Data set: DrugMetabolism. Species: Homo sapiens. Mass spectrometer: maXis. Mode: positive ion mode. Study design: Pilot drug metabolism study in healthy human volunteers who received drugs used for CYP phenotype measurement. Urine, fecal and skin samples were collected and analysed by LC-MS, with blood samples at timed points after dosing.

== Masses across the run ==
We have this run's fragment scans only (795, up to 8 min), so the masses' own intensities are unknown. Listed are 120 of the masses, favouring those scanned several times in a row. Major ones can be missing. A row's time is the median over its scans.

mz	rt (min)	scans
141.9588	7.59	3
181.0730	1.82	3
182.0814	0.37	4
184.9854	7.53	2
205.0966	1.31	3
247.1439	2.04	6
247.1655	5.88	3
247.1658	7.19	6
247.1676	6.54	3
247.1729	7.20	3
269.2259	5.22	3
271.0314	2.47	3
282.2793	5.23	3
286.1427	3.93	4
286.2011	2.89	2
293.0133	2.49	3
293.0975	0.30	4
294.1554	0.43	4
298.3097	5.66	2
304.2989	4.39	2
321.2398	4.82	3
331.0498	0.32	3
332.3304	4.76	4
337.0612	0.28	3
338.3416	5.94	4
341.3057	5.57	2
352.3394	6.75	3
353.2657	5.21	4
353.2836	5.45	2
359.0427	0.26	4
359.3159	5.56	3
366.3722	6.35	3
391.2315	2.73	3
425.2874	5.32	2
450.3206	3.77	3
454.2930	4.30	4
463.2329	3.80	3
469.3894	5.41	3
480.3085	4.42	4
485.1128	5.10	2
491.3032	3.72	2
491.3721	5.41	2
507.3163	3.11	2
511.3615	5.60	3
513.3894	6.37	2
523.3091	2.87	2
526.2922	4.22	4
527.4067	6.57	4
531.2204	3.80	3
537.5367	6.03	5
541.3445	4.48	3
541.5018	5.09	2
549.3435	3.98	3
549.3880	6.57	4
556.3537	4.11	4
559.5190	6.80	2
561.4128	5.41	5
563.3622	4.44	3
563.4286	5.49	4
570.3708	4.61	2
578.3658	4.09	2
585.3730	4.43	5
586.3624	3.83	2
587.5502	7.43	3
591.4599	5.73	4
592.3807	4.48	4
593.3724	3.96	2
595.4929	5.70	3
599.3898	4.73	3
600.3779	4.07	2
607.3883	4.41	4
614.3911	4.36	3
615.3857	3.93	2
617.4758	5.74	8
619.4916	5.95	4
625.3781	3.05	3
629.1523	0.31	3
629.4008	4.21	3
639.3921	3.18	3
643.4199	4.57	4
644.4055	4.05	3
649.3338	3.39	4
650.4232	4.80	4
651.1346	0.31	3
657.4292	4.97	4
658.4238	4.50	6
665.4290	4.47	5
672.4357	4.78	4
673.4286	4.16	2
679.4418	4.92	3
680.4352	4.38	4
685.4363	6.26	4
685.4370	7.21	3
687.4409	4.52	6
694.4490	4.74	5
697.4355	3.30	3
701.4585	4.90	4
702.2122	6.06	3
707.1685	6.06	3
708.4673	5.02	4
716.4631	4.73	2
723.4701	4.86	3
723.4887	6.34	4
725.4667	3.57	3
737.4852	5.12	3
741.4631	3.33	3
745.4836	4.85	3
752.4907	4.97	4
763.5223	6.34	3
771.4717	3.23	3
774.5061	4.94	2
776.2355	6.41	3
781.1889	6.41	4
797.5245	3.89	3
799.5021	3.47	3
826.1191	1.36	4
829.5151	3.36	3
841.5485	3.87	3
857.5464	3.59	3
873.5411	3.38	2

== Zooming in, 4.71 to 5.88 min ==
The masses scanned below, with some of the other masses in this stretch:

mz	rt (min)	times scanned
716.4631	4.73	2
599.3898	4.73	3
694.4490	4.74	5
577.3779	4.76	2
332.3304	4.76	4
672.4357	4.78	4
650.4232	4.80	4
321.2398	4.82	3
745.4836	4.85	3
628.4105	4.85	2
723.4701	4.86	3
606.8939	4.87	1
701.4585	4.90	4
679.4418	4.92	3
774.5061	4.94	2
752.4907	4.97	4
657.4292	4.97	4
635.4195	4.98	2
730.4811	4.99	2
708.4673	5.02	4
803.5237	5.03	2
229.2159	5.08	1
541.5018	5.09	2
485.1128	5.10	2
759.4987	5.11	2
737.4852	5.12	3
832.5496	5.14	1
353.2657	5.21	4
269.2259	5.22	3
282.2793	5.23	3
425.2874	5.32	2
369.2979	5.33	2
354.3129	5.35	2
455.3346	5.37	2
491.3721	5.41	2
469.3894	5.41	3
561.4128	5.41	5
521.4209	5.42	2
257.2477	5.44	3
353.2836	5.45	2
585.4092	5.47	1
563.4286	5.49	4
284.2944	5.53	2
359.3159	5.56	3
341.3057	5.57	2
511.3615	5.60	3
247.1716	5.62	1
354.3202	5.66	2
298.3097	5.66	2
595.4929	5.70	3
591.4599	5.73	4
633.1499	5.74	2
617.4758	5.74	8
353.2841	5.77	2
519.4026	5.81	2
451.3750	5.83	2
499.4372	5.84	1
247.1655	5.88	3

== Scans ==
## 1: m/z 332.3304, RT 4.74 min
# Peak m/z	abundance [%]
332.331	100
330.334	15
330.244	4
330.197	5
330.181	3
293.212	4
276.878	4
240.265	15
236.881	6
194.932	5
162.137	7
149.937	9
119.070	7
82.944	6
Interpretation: Tentative composition C23H42N+.

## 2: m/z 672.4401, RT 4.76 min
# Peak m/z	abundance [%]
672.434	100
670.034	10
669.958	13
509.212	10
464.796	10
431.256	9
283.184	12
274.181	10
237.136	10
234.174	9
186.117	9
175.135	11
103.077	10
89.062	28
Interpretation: Low-mass fragments fit 103.077 C5H11O2+.

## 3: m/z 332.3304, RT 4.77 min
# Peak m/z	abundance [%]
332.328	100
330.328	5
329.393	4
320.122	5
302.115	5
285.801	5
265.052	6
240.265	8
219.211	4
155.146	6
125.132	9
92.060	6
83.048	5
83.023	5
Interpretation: [M]+ of C23H42N; a weak lead is Benzyl-dimethyl-tetradecylammonium, CCCCCCCCCCCCCC[N+](C)(C)Cc1ccccc1 or something close to it.

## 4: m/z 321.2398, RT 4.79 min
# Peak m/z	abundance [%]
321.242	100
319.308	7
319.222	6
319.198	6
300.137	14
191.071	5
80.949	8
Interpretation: Tentative composition C20H33O3+. This scan alone may not settle the call.

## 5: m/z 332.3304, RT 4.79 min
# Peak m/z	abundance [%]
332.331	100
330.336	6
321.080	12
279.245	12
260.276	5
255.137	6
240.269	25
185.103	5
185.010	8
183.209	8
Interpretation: [M]+ of C23H42N; a weak lead is Benzyl-dimethyl-tetradecylammonium, CCCCCCCCCCCCCC[N+](C)(C)Cc1ccccc1 or something close to it.

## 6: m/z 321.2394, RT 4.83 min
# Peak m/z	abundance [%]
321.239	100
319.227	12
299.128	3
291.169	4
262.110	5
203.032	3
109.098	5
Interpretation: Tentative composition C20H33O3+. This scan alone may not settle the call.

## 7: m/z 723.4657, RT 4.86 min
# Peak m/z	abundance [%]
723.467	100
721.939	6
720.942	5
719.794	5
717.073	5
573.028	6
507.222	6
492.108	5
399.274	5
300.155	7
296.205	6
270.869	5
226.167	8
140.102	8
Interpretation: Tentative composition C35H72KO12+. This ion alone may not settle the call.

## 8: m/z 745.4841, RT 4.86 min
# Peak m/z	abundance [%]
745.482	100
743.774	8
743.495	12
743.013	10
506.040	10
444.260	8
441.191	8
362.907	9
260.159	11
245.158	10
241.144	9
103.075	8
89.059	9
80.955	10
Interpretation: Tentative composition C41H71NaO8P+. This ion alone may not settle the call.

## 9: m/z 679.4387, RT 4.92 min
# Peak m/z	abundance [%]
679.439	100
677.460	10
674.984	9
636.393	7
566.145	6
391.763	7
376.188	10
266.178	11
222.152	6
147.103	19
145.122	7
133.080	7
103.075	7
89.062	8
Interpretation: Tentative composition C33H68KO11+. This ion alone may not settle the call.

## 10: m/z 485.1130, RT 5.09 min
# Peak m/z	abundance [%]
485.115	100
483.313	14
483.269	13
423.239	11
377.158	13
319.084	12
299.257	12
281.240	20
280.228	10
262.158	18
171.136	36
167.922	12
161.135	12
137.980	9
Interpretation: Tentative composition C23H21F3N2NaO3S+. This ion alone may not settle the call.

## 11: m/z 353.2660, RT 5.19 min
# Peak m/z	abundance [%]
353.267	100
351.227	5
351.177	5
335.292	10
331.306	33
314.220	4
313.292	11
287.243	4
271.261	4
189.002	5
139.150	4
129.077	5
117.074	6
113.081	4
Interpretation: Tentative composition C19H38NaO4+. This ion alone may not settle the call.

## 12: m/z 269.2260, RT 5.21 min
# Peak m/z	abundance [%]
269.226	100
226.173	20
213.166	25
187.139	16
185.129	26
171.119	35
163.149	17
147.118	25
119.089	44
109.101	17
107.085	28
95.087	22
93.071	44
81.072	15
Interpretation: Tentative composition C20H29+.

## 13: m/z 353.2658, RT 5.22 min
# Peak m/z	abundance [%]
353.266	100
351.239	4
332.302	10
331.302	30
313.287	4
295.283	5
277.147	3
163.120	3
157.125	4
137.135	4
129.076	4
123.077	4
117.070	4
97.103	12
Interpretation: Tentative composition C19H38NaO4+. This ion alone may not settle the call.

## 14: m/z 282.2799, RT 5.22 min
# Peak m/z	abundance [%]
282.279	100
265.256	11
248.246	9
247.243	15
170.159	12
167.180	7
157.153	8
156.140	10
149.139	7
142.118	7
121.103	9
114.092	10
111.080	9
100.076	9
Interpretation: Likely formula C18H35NO ([M+H]+, ion C18H36NO+).

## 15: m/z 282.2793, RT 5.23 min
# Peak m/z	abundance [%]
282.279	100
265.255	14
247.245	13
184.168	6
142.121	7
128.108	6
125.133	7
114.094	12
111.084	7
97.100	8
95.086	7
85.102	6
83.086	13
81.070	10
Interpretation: Ion formula C18H36NO+; adduct and structure open.

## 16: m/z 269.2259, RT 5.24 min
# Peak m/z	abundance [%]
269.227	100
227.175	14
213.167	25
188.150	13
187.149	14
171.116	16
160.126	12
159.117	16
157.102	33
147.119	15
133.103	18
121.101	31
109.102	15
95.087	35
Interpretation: Tentative composition C20H29+.

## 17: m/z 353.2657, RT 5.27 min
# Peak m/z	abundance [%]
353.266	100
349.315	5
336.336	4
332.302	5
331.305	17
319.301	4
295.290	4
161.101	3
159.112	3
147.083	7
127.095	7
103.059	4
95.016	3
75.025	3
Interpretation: Ion formula C19H38NaO4+; adduct and structure open. This ion alone may not settle the call.

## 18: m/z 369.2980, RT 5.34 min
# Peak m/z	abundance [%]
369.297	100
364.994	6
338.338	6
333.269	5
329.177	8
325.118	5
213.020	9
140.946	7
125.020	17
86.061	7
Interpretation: Tentative composition C20H42NaO4+. This ion alone may not settle the call.

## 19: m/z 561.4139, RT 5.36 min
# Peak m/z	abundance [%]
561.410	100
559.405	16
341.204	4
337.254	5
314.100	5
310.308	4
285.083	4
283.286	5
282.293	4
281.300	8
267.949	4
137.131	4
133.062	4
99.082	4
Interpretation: Tentative composition C32H58NaO6+. This scan alone may not settle the call.

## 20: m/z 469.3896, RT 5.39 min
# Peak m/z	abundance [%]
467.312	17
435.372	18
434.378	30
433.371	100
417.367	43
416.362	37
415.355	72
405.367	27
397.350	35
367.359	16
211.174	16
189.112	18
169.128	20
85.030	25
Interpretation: Tentative composition C28H53O5+.

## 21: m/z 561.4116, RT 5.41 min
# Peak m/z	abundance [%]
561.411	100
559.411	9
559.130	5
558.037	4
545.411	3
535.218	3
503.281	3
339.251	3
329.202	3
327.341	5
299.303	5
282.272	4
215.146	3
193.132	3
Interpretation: Tentative composition C32H58NaO6+. This scan alone may not settle the call.

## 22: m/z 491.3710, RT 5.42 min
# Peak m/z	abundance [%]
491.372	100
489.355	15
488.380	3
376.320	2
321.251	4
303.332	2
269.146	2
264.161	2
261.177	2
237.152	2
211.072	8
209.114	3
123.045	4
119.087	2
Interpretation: Tentative composition C30H51O5+. This scan alone may not settle the call.

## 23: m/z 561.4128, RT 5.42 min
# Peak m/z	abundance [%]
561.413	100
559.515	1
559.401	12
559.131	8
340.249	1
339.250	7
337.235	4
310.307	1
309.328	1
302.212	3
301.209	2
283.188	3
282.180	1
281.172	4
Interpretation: Tentative composition C32H58NaO6+. This scan alone may not settle the call.

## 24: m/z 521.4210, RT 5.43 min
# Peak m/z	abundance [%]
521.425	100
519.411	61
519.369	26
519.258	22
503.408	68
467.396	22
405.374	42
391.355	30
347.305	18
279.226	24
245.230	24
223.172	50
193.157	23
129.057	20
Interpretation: Precursor loses H2O to 503.408.

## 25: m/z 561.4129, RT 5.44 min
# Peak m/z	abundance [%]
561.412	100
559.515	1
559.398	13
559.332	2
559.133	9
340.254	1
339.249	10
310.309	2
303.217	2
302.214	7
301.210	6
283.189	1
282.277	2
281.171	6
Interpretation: Tentative composition C32H58NaO6+. This scan alone may not settle the call.

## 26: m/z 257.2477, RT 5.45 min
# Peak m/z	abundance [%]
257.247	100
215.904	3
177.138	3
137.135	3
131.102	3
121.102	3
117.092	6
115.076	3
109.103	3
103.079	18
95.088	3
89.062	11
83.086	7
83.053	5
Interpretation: Likely formula C16H32O2 ([M+H]+, ion C16H33O2+).

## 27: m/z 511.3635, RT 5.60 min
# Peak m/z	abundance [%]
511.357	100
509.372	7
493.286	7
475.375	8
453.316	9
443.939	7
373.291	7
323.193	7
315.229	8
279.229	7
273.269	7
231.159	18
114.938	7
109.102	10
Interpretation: Low-mass fragments fit 109.102 C8H13+.

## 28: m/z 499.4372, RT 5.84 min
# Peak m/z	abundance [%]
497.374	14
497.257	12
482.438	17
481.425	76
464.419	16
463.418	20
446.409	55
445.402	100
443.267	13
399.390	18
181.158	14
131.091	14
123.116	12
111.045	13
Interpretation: Ranked ion formulas (unconfirmed): C30H59O5+ 0.88. The first would be C30H58O5 as [M+H]+. Under C30H59O5+: peaks explained: 481.425 C30H57O4+, 445.402 C30H53O2+, 181.158 C12H21O+, 123.116 C9H15+, 111.045 C6H7O2+. Precursor loses H2O to 481.425, 2 H2O to 463.418, 3 H2O to 445.402.

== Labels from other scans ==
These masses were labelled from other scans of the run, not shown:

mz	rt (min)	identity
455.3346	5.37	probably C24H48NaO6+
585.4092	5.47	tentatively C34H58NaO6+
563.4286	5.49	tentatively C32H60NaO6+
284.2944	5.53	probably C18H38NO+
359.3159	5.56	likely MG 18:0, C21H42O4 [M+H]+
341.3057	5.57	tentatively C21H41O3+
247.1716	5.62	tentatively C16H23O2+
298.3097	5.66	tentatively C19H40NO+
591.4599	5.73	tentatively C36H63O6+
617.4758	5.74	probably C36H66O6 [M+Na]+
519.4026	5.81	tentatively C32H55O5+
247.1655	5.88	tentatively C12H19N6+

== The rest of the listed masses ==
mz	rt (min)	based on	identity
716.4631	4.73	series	likely an ethoxylated polymer, in a series 44.026 Da apart in neutral mass
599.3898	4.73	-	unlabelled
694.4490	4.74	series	likely an ethoxylated polymer, in a series 44.026 Da apart in neutral mass
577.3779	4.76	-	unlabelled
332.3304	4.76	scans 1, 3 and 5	tentatively Benzyl-dimethyl-tetradecylammonium or an isomer, C23H42N [M]+, usually a lab contaminant
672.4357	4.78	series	likely an ethoxylated polymer, in a series 44.026 Da apart in neutral mass
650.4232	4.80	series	likely an ethoxylated polymer, in a series 44.026 Da apart in neutral mass
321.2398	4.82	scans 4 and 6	tentatively C20H33O3+
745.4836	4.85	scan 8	tentatively C41H71NaO8P+, in a PEG-type series, so probably a contaminant
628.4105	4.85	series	likely an ethoxylated polymer, in a series 44.026 Da apart in neutral mass
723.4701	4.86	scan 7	tentatively C35H72KO12+, in a PEG-type series, so probably a contaminant
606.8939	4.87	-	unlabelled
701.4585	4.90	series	likely an ethoxylated polymer, in a series 44.026 Da apart in neutral mass
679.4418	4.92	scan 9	tentatively C33H68KO11+, in a PEG-type series, so probably a contaminant
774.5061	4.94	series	likely an ethoxylated polymer, in a series 44.026 Da apart in neutral mass
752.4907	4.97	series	likely an ethoxylated polymer, in a series 44.026 Da apart in neutral mass
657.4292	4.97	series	likely an ethoxylated polymer, in a series 44.026 Da apart in neutral mass
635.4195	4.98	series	likely an ethoxylated polymer, in a series 44.026 Da apart in neutral mass
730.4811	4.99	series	likely an ethoxylated polymer, in a series 44.026 Da apart in neutral mass
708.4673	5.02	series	likely an ethoxylated polymer, in a series 44.026 Da apart in neutral mass
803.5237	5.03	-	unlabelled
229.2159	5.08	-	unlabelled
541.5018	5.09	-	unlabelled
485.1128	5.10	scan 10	tentatively C23H21F3N2NaO3S+
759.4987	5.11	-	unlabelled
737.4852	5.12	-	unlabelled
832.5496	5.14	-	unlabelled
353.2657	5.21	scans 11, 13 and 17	tentatively C19H38NaO4+
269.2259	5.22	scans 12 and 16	tentatively C20H29+
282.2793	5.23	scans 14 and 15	probably C18H35NO [M+H]+
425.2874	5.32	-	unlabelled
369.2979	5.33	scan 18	tentatively C20H42NaO4+
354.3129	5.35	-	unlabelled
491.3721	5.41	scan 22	tentatively C30H51O5+
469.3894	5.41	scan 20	tentatively C28H53O5+
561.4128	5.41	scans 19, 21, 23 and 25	tentatively C32H58NaO6+
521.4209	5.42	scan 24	unlabelled
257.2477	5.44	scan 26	probably C16H32O2 [M+H]+
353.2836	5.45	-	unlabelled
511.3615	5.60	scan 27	unlabelled
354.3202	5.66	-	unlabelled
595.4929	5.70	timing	probably [M+H]+ of the molecule that gives 617.4758 (C36H66O6)
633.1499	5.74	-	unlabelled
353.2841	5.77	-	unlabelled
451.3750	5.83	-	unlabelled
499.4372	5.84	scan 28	unlabelled

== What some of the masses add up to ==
- At 5.74 min, 2 masses probably come from one molecule, C36H66O6: 617.4758 [M+Na]+ and 595.4929 [M+H]+.